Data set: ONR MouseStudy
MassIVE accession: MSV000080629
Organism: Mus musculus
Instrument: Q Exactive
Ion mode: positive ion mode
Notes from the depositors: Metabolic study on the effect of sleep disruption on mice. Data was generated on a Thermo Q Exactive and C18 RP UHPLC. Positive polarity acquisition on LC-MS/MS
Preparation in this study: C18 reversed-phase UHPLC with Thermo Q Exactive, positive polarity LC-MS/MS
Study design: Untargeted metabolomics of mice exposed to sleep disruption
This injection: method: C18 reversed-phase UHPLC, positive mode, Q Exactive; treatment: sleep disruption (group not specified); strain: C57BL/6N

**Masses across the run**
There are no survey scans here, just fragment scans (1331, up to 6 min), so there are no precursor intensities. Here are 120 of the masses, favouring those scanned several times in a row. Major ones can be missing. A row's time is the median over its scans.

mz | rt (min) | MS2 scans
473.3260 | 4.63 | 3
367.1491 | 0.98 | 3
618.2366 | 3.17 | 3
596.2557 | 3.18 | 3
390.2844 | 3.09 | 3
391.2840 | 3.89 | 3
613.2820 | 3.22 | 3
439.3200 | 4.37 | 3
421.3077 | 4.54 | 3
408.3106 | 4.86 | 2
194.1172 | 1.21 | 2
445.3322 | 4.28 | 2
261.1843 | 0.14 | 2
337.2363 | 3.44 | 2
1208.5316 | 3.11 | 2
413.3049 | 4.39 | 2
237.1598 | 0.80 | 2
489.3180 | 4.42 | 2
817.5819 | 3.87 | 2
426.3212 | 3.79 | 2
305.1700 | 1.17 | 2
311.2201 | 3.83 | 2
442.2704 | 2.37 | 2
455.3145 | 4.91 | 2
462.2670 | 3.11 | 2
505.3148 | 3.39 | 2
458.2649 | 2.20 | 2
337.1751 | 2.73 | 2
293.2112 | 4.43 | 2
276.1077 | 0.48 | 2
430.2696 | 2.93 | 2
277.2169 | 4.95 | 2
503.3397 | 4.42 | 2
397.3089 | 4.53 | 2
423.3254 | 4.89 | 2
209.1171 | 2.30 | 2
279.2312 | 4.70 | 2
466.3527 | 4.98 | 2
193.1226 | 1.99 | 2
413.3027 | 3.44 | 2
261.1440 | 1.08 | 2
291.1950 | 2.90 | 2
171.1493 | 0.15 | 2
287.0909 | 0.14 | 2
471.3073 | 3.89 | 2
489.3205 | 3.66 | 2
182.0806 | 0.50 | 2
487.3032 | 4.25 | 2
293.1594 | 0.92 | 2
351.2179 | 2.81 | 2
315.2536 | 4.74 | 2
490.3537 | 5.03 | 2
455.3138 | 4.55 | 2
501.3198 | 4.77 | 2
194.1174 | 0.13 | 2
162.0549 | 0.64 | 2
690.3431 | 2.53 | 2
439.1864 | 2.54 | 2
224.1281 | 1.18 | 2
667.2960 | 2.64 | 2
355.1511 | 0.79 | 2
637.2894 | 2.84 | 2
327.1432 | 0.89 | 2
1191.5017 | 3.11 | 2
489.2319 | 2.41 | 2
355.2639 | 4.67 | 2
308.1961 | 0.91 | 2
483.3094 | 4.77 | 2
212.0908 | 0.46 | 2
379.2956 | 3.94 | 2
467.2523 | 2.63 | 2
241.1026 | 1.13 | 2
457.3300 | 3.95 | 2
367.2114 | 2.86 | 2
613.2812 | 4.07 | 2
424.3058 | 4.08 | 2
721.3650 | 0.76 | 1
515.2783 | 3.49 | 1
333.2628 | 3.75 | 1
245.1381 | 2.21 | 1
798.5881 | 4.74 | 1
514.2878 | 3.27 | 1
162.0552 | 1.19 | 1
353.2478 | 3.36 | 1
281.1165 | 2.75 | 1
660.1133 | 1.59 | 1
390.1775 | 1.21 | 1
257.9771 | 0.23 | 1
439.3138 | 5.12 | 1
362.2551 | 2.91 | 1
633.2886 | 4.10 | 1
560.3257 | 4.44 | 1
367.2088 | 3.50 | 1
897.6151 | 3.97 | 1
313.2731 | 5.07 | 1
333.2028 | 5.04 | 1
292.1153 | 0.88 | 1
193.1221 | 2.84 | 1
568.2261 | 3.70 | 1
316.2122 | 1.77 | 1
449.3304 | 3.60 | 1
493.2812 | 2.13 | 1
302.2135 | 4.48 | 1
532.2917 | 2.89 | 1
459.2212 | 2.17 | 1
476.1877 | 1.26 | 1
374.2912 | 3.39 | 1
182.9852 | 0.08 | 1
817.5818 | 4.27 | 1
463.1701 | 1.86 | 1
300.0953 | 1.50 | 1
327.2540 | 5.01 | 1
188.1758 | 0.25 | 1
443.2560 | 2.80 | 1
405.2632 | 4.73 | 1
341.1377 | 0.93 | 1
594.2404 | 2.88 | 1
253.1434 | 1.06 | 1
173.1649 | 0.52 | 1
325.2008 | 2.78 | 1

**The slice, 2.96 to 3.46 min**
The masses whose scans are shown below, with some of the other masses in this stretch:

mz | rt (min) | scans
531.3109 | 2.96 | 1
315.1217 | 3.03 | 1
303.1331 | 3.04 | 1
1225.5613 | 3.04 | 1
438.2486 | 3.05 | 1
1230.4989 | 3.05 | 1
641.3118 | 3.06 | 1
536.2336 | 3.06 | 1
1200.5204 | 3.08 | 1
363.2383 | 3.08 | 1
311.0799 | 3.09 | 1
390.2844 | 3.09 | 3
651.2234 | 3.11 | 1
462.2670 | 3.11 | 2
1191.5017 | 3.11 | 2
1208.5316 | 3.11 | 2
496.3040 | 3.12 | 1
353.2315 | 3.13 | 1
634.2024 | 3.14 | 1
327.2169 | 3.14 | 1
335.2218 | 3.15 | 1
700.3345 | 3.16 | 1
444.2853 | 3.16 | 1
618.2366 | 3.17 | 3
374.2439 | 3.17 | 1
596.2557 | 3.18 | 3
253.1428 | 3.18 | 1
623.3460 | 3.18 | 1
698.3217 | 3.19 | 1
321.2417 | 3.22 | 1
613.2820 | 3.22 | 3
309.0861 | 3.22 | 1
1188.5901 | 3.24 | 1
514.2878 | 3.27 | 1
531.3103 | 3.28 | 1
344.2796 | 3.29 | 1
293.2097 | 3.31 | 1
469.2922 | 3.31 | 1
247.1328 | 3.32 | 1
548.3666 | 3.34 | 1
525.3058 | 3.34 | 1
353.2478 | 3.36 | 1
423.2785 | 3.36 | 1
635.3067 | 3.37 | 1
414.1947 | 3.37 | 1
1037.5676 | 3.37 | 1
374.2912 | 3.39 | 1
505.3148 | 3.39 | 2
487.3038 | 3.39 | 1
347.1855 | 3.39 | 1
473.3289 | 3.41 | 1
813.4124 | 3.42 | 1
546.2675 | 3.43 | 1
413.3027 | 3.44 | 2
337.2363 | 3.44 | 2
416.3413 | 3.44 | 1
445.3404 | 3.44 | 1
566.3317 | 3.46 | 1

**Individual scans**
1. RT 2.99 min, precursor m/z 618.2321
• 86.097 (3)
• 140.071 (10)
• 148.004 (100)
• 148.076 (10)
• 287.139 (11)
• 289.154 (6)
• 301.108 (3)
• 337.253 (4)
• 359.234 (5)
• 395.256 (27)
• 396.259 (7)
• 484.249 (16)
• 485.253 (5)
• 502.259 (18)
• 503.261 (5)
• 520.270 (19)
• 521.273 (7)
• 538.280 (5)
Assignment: Tentatively 3-Sulfocholyltaurine, CC(CCC(=O)NCCS(=O)(=O)O)C1CCC2C3C(O)CC4CC(OS(=O)(=O)O)CCC4(C)C3CC(O)C12C or a related isomer (C26H45NO10S2, [M+Na]+).
Peaks: m/z 538.280 C26H45NNaO7S+ (loss of SO3); m/z 520.270 C26H43NNaO6S+ (loss of H2O4S); m/z 148.076 C9H10NO+; m/z 140.071 C7H10NO2+
Ranked candidates for C26H45NO10S2 [M+Na]+: 3-Sulfocholyltaurine, CC(CCC(=O)NCCS(=O)(=O)O)C1CCC2C3C(O)CC4CC(OS(=O)(=O)O)CCC4(C)C3CC(O)C12C, p=0.14; CC(CCC(=O)NCCS(=O)(=O)O)C1CCC2C3C(OS(=O)(=O)O)CC4CC(O)CCC4(C)C3CC(O)C12C, p=0.09; CC(CCC(=O)NCCS(=O)(=O)O)C1CCC2C3C(OS(=O)(=O)O)C(O)C4CC(O)CCC4(C)C3CCC12C, p=0.07; none of these, p=0.70

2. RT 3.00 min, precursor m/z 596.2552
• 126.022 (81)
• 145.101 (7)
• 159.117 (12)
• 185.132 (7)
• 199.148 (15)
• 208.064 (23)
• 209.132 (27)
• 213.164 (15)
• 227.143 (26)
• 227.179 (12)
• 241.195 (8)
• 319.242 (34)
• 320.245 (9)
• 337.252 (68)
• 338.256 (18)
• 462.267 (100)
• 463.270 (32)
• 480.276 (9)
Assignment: Comes out with scan 1, and together they fit one molecule, C26H45NO10S2, as [M+Na]+ there and [M+H]+ here. Tentatively 3-Sulfocholyltaurine, CC(CCC(=O)NCCS(=O)(=O)O)C1CCC2C3C(O)CC4CC(OS(=O)(=O)O)CCC4(C)C3CC(O)C12C or a related isomer (C26H45NO10S2, [M+H]+).
Peaks: m/z 462.267 C22H40NO9+; m/z 337.252 C24H33O+; m/z 319.242 C24H31+; m/z 241.195 C18H25+; m/z 227.179 C17H23+; m/z 227.143 C16H19O+; m/z 213.164 C16H21+; m/z 209.132 C16H17+; m/z 208.064 C7H14NO4S+; m/z 199.148 C15H19+; m/z 185.132 C14H17+; m/z 159.117 C12H15+; m/z 145.101 C11H13+; m/z 126.022 C2H8NO3S+
Ranked candidates for C26H45NO10S2 [M+H]+: 3-Sulfocholyltaurine, CC(CCC(=O)NCCS(=O)(=O)O)C1CCC2C3C(O)CC4CC(OS(=O)(=O)O)CCC4(C)C3CC(O)C12C, p=0.40; CC(CCC(=O)NCCS(=O)(=O)O)C1CCC2C3C(OS(=O)(=O)O)CC4CC(O)CCC4(C)C3CC(O)C12C, p=0.13; CC(CCC(=O)NCCS(=O)(=O)O)C1CCC2C3C(OS(=O)(=O)O)C(O)C4CC(O)CCC4(C)C3CCC12C, p=0.06; none of these, p=0.41

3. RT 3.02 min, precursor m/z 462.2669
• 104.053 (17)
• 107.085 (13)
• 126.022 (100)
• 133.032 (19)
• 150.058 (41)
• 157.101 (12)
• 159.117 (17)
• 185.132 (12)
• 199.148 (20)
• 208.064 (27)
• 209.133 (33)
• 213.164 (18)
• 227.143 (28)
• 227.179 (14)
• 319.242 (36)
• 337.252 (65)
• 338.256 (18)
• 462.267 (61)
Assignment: Ion formula probably C26H40NO4S+.
Peaks: m/z 462.267 C26H40NO4S+ precursor; m/z 337.252 C24H33O+; m/z 319.242 C24H31+; m/z 227.179 C17H23+; m/z 227.143 C16H19O+; m/z 213.164 C16H21+; m/z 209.133 C16H17+; m/z 208.064 C7H14NO4S+; m/z 199.148 C15H19+; m/z 185.132 C14H17+; m/z 159.117 C12H15+; m/z 157.101 C12H13+; m/z 150.058 C5H12NO2S+; m/z 133.032 C5H9O2S+; m/z 126.022 C2H8NO3S+; m/z 107.085 C8H11+; m/z 104.053 C4H10NS+

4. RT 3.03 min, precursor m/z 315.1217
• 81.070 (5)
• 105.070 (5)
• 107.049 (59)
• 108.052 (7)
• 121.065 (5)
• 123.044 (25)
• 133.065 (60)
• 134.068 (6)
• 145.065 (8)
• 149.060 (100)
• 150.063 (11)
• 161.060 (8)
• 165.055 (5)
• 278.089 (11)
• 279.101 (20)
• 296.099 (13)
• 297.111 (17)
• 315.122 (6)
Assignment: Likely formula C18H18O5 ([M+H]+, ion C18H19O5+). Class: Furanoid lignans.
Peaks: m/z 315.122 C18H19O5+ precursor; m/z 297.111 C18H17O4+ (loss of H2O); m/z 279.101 C18H15O3+ (loss of 2 H2O); m/z 165.055 C9H9O3+; m/z 161.060 C10H9O2+; m/z 149.060 C9H9O2+; m/z 145.065 C10H9O+; m/z 133.065 C9H9O+; m/z 123.044 C7H7O2+; m/z 121.065 C8H9O+; m/z 107.049 C7H7O+; m/z 105.070 C8H9+; m/z 81.070 C6H9+
Ranked candidates for C18H18O5 [M+H]+: 4-Hydroxyenterolactone, O=C1OCC(Cc2cccc(O)c2)C1Cc1ccc(O)c(O)c1, p=0.23; 4'-Hydroxyenterolactone, O=C1OCC(Cc2ccc(O)c(O)c2)C1Cc1cccc(O)c1, p=0.20; 5-Hydroxyenterolactone, O=C1OCC(Cc2cccc(O)c2)C1Cc1cc(O)cc(O)c1, p=0.06; 2'-Hydroxyenterolactone, O=C1OCC(Cc2cccc(O)c2O)C1Cc1cccc(O)c1, p=0.05; none of these, p=0.46

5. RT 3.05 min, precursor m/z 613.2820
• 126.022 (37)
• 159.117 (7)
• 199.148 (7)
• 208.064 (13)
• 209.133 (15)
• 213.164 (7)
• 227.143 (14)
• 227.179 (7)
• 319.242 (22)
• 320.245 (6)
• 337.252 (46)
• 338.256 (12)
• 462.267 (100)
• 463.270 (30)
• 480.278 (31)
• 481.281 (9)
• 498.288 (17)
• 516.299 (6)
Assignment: Comes out with scan 1, and together they fit one molecule, C26H45NO10S2, as [M+Na]+ there and [M+NH4]+ here. Tentatively 3-Sulfocholyltaurine, CC(CCC(=O)NCCS(=O)(=O)O)C1CCC2C3C(O)CC4CC(OS(=O)(=O)O)CCC4(C)C3CC(O)C12C or a related isomer (C26H45NO10S2, [M+NH4]+).
Peaks: m/z 516.299 C26H46NO7S+ (loss of H3NO3S); m/z 480.278 C22H42NO10+; m/z 462.267 C22H40NO9+; m/z 227.179 C17H23+; m/z 227.143 C16H19O+; m/z 213.164 C16H21+; m/z 208.064 C7H14NO4S+; m/z 199.148 C15H19+; m/z 159.117 C12H15+; m/z 126.022 C2H8NO3S+
Ranked candidates for C26H45NO10S2 [M+NH4]+: 3-Sulfocholyltaurine, CC(CCC(=O)NCCS(=O)(=O)O)C1CCC2C3C(O)CC4CC(OS(=O)(=O)O)CCC4(C)C3CC(O)C12C, p=0.28; CC(CCC(=O)NCCS(=O)(=O)O)C1CCC2C3C(OS(=O)(=O)O)CC4CC(O)CCC4(C)C3CC(O)C12C, p=0.14; CC(CCC(=O)NCCS(=O)(=O)O)C1CCC2C3C(O)CC4CC(O)CCC4(C)C3CC(OS(=O)(=O)O)C12C (in silico), p=0.03; none of these, p=0.55

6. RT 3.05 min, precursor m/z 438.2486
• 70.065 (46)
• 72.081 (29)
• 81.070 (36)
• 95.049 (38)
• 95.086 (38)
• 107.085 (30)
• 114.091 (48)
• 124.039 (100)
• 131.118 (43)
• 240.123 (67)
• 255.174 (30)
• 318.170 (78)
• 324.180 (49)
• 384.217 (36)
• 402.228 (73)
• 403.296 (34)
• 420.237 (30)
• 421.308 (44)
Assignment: Likely formula C23H35NO7 ([M+H]+, ion C23H36NO7+).
Peaks: m/z 420.237 C23H34NO6+ (loss of H2O); m/z 402.228 C23H32NO5+ (loss of 2 H2O); m/z 384.217 C23H30NO4+ (loss of 3 H2O); m/z 324.180 C17H26NO5+; m/z 318.170 C18H24NO4+; m/z 255.174 C18H23O+; m/z 240.123 C12H18NO4+; m/z 124.039 C6H6NO2+; m/z 114.091 C6H12NO+; m/z 107.085 C8H11+; m/z 95.086 C7H11+; m/z 95.049 C6H7O+; m/z 81.070 C6H9+; m/z 72.081 C4H10N+; m/z 70.065 C4H8N+

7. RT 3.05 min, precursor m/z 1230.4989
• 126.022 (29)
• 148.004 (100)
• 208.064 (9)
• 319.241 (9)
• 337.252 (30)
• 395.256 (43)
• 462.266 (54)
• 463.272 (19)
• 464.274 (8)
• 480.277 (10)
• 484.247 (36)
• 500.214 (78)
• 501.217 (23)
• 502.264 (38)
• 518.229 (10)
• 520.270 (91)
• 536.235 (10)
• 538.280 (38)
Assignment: Likely formula C30H38O13 ([2M+NH4]+, ion C60H80NO26+). Another ion of the same compound would help confirm this.
Peaks: m/z 502.264 C24H40NO10+; m/z 500.214 C23H34NO11+; m/z 484.247 C31H34NO4+; m/z 480.277 C29H38NO5+; m/z 462.266 C29H36NO4+; m/z 395.256 C26H35O3+; m/z 337.252 C24H33O+; m/z 319.241 C24H31+

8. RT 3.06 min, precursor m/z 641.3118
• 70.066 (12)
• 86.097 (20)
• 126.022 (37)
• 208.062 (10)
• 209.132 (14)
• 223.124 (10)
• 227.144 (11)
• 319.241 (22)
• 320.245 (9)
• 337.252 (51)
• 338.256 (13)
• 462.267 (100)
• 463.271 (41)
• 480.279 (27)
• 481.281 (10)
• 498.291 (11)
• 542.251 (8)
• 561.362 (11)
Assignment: By mass alone: 86.097 C5H12N+, 70.066 C4H8N+.

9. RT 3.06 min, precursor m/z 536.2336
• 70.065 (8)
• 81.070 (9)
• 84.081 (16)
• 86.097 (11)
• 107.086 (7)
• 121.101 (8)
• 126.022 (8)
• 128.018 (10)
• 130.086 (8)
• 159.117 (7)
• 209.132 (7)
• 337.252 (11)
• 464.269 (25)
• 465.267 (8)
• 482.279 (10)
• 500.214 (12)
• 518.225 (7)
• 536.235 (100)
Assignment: Mass differences fit H2O to 518.225, 2 H2O to 500.214. By mass alone: 159.117 C12H15+, 107.086 C8H11+, 86.097 C5H12N+, 84.081 C5H10N+, 81.070 C6H9+, 70.065 C4H8N+.

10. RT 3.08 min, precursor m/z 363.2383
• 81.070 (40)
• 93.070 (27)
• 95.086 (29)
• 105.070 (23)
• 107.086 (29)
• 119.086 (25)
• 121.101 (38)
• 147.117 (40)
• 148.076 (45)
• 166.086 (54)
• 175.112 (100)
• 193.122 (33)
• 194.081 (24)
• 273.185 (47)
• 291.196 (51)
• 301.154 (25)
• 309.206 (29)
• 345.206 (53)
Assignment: Likely formula C18H34O7 ([M+H]+, ion C18H35O7+). This scan alone may not settle the call.
Peaks: m/z 309.206 C18H29O4+ (loss of 3 H2O); m/z 291.196 C18H27O3+; m/z 273.185 C18H25O2+; m/z 193.122 C12H17O2+; m/z 175.112 C12H15O+; m/z 119.086 C9H11+; m/z 107.086 C8H11+; m/z 105.070 C8H9+; m/z 95.086 C7H11+; m/z 93.070 C7H9+; m/z 81.070 C6H9+

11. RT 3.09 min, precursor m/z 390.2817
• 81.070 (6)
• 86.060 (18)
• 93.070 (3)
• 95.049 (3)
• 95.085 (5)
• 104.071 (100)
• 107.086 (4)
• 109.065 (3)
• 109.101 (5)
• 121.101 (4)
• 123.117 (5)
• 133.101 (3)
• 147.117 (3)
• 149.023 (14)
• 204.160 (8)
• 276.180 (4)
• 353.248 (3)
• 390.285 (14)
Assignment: Ion formula probably C20H40NO6+. This scan alone may not settle the call.
Peaks: m/z 390.285 C20H40NO6+ precursor; m/z 204.160 C10H22NO3+; m/z 149.023 C8H5O3+; m/z 123.117 C9H15+; m/z 109.101 C8H13+; m/z 107.086 C8H11+; m/z 95.085 C7H11+; m/z 81.070 C6H9+

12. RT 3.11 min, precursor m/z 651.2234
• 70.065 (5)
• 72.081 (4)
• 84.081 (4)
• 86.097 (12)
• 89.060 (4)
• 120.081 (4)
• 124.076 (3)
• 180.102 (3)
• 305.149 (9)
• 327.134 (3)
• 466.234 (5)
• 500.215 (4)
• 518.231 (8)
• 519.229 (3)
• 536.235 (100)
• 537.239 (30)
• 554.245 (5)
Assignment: By mass alone: 86.097 C5H12N+, 70.065 C4H8N+.

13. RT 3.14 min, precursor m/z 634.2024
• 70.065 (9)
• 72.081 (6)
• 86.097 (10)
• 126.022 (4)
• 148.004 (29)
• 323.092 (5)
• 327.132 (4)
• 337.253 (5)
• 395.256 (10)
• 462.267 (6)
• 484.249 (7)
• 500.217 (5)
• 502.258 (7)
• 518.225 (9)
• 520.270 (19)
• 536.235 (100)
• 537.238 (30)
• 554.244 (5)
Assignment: By mass alone: 86.097 C5H12N+, 72.081 C4H10N+, 70.065 C4H8N+.

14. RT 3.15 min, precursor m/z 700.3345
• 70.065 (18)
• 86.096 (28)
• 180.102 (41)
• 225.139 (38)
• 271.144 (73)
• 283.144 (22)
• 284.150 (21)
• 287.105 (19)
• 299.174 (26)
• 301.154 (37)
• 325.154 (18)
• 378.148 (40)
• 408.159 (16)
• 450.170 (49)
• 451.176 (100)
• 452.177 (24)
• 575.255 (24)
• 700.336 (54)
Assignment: By mass alone: 86.096 C5H12N+, 70.065 C4H8N+.

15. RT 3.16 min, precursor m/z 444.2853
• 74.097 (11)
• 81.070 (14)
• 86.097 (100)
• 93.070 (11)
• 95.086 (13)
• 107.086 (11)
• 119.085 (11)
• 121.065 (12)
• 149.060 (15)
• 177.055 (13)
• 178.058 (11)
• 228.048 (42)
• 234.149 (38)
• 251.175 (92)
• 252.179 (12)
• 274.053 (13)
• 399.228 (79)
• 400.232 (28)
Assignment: Mass differences fit C2H7N to 399.228. By mass alone: 119.085 C9H11+, 107.086 C8H11+, 95.086 C7H11+, 93.070 C7H9+, 86.097 C5H12N+, 81.070 C6H9+, 74.097 C4H12N+.

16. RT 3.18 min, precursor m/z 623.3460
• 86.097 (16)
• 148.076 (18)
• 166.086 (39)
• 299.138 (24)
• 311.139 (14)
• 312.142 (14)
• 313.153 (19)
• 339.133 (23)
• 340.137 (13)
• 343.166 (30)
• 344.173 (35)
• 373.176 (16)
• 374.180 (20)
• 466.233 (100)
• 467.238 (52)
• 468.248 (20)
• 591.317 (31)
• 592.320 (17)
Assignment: Ion formula probably C34H47N4O7+. This scan alone may not settle the call.
Peaks: m/z 591.317 C33H43N4O6+ (loss of CH4O); m/z 468.248 C26H34N3O5+; m/z 466.233 C26H32N3O5+; m/z 374.180 C15H26N4O7+•; m/z 373.176 C20H25N2O5+; m/z 343.166 C19H23N2O4+; m/z 339.133 C19H19N2O4+; m/z 313.153 C18H21N2O3+; m/z 312.142 C13H20N4O5+•; m/z 311.139 C18H19N2O3+; m/z 299.138 C17H19N2O3+; m/z 166.086 C9H12NO2+; m/z 148.076 C9H10NO+; m/z 86.097 C5H12N+

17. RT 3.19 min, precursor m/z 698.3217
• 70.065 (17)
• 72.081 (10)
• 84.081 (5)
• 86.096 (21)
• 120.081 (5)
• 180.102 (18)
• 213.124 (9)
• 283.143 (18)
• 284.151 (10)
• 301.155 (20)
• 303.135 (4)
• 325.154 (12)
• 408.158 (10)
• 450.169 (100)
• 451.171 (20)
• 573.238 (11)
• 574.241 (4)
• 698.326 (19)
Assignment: Likely formula C35H47N5O8S ([M+H]+, ion C35H48N5O8S+). This scan alone may not settle the call.
Peaks: m/z 698.326 C35H48N5O8S+ precursor; m/z 450.169 C21H28N3O6S+; m/z 213.124 C10H17N2O3+; m/z 180.102 C10H14NO2+; m/z 120.081 C8H10N+; m/z 86.096 C5H12N+; m/z 84.081 C5H10N+; m/z 72.081 C4H10N+; m/z 70.065 C4H8N+

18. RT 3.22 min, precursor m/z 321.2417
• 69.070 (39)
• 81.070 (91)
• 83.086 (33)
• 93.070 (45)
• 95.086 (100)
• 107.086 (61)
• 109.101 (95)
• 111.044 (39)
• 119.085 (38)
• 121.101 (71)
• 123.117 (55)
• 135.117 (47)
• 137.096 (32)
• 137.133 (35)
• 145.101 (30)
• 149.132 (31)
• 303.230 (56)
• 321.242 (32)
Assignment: Mass differences fit H2O to 303.230. By mass alone: 149.132 C11H17+, 145.101 C11H13+, 137.133 C10H17+, 135.117 C10H15+, 123.117 C9H15+, 119.085 C9H11+, 109.101 C8H13+, 107.086 C8H11+, 95.086 C7H11+, 93.070 C7H9+, 83.086 C6H11+, 81.070 C6H9+, 69.070 C5H9+.

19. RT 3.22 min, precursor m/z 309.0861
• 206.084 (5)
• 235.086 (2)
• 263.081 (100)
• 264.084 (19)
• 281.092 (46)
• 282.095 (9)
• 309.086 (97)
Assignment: [M+H]+ of C17H12N2O4, probably Flazin, O=C(O)c1cc2c([nH]c3ccccc32)c(-c2ccc(CO)o2)n1.
Peaks: m/z 309.086 C17H13N2O4+ precursor; m/z 281.092 C16H13N2O3+ (loss of CO); m/z 263.081 C16H11N2O2+ (loss of CH2O2)
Ranked candidates for C17H12N2O4 [M+H]+: Flazin, O=C(O)c1cc2c([nH]c3ccccc32)c(-c2ccc(CO)o2)n1, p=0.75; none of these, p=0.25

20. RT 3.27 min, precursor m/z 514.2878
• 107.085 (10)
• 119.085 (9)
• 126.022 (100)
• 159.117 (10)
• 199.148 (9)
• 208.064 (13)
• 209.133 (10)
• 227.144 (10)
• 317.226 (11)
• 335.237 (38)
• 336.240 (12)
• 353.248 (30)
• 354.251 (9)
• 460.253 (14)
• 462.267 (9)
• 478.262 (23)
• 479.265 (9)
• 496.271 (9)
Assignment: By mass alone: 159.117 C12H15+, 119.085 C9H11+, 107.085 C8H11+.

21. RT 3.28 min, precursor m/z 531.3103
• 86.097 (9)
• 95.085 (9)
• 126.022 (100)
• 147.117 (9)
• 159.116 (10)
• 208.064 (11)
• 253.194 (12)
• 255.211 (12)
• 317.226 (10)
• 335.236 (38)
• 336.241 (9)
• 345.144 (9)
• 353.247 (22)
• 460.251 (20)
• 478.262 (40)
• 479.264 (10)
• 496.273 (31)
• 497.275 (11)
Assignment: Ion formula probably C26H47N2O7S+.
Peaks: m/z 496.273 C26H42NO6S+ (loss of H2O + NH3); m/z 478.262 C26H40NO5S+ (loss of 2 H2O + NH3); m/z 460.251 C26H38NO4S+; m/z 255.211 C19H27+; m/z 253.194 C19H25+; m/z 208.064 C7H14NO4S+; m/z 159.116 C12H15+; m/z 126.022 C2H8NO3S+; m/z 95.085 C7H11+; m/z 86.097 C5H12N+
Ranked candidates for C26H43NO7S [M+NH4]+: CC(CCC(=O)NCCS(=O)(=O)O)C1CCC2C3C(=O)C(O)C4CC(O)CCC4(C)C3CCC12C (in silico), p=0.14; none of these, p=0.86

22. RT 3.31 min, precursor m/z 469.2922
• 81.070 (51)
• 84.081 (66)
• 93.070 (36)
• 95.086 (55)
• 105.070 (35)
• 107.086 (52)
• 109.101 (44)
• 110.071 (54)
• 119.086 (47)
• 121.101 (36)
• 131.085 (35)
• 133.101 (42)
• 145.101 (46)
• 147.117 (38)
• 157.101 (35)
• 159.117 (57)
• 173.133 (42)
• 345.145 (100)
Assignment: By mass alone: 173.133 C13H17+, 159.117 C12H15+, 157.101 C12H13+, 145.101 C11H13+, 131.085 C10H11+, 119.086 C9H11+, 109.101 C8H13+, 107.086 C8H11+, 105.070 C8H9+, 95.086 C7H11+, 93.070 C7H9+, 84.081 C5H10N+, 81.070 C6H9+.

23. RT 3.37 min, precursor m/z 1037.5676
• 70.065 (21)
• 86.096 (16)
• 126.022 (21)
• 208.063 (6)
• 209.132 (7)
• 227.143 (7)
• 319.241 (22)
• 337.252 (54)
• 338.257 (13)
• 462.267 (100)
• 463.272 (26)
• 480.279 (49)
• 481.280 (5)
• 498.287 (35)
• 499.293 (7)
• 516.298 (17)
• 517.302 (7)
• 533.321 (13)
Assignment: By mass alone: 86.096 C5H12N+, 70.065 C4H8N+.

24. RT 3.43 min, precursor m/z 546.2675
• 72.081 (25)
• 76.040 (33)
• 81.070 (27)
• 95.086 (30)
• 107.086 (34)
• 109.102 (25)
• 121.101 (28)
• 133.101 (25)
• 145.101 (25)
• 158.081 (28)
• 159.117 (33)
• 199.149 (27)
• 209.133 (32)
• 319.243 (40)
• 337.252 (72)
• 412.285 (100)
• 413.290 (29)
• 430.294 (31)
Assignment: Tentatively CC(CCC(=O)NCC(=O)O)C1CCC2C3C(O)CC4CC(OS(=O)(=O)O)CCC4(C)C3CC(O)C12C or a related isomer (C26H43NO9S, [M+H]+). Class: Steroids and steroid derivatives.
Peaks: m/z 412.285 C23H40O6+•; m/z 337.252 C24H33O+; m/z 319.243 C24H31+; m/z 209.133 C16H17+; m/z 199.149 C15H19+; m/z 159.117 C12H15+; m/z 158.081 C7H12NO3+; m/z 145.101 C11H13+; m/z 109.102 C8H13+; m/z 107.086 C8H11+; m/z 95.086 C7H11+; m/z 81.070 C6H9+; m/z 76.040 C2H6NO2+; m/z 72.081 C4H10N+
Ranked candidates for C26H43NO9S [M+H]+: CC(CCC(=O)NCC(=O)O)C1CCC2C3C(O)CC4CC(OS(=O)(=O)O)CCC4(C)C3CC(O)C12C, p=0.19; CC(CCC(=O)NCC(=O)O)C1CCC2C3C(OS(=O)(=O)O)CC4CC(O)CCC4(C)C3CC(O)C12C, p=0.06; none of these, p=0.75

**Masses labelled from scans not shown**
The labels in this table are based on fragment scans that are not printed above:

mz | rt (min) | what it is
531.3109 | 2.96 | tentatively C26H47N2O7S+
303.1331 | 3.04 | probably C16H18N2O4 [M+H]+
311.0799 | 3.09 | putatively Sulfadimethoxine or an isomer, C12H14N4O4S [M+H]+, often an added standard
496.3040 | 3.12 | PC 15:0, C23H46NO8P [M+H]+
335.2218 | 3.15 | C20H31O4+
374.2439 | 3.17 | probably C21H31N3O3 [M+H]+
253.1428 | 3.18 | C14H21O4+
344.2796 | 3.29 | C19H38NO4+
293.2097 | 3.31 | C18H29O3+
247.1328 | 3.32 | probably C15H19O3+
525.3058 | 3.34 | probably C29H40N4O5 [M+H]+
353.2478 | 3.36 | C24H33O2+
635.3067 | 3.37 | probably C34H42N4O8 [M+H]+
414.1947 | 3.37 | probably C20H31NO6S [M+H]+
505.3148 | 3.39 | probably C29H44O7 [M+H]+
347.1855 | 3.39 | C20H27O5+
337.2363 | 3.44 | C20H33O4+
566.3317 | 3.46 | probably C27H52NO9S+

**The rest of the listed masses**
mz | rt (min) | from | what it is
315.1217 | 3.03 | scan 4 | probably C18H18O5 [M+H]+
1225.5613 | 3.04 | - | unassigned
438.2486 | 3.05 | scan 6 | probably C23H35NO7 [M+H]+
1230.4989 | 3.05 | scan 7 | probably C30H38O13 [2M+NH4]+
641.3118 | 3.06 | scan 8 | unassigned
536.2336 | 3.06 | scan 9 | unassigned
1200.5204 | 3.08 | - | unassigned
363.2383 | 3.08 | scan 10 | probably C18H34O7 [M+H]+
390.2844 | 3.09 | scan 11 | tentatively C20H40NO6+
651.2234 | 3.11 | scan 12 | unassigned
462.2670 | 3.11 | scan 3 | tentatively C26H40NO4S+
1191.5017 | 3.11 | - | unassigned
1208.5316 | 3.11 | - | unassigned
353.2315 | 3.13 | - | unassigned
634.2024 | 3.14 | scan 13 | unassigned
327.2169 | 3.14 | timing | probably [M+H-2H2O]+ of the molecule that gives 363.2383 (C18H34O7)
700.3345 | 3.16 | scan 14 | unassigned
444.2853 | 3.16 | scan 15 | unassigned
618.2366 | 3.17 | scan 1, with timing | probably [M+Na]+ of the molecule that gives 596.2557 (tentatively 3-Sulfocholyltaurine or an isomer)
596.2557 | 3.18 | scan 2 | tentatively 3-Sulfocholyltaurine or an isomer, C26H45NO10S2 [M+H]+
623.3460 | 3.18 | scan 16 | tentatively C34H47N4O7+
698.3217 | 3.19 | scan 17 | probably C35H47N5O8S [M+H]+
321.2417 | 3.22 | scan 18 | unassigned
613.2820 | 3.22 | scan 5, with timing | probably [M+NH4]+ of the molecule that gives 596.2557 (tentatively 3-Sulfocholyltaurine or an isomer)
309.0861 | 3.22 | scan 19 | likely Flazin, C17H12N2O4 [M+H]+
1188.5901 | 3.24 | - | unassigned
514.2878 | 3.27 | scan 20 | unassigned
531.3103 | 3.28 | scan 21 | tentatively C26H47N2O7S+
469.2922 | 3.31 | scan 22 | unassigned
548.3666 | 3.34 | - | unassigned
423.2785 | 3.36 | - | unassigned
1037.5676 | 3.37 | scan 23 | unassigned
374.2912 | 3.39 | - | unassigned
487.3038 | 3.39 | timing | probably [M+H-H2O]+ of the molecule that gives 505.3148 (C29H44O7)
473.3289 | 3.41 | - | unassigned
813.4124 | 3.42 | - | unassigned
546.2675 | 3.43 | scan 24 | tentatively CC(CCC(=O)NCC(=O)O)C1CCC2C3C(O)CC4CC(OS(=O)(=O)O)CCC4(C)C3CC(O)C12C or an isomer, C26H43NO9S [M+H]+
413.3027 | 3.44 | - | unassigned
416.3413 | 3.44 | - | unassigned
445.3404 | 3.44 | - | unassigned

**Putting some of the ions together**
- At 3.08 min, 2 masses probably come from one molecule, C18H34O7: 363.2383 [M+H]+ and 327.2169 [M+H-2H2O]+.
- At 3.18 min, 3 masses probably come from one molecule, tentatively 3-Sulfocholyltaurine or an isomer (C26H45NO10S2): 596.2557 [M+H]+, 618.2366 [M+Na]+ and 613.2820 [M+NH4]+.
- At 3.39 min, 2 masses probably come from one molecule, C29H44O7: 505.3148 [M+H]+ and 487.3038 [M+H-H2O]+.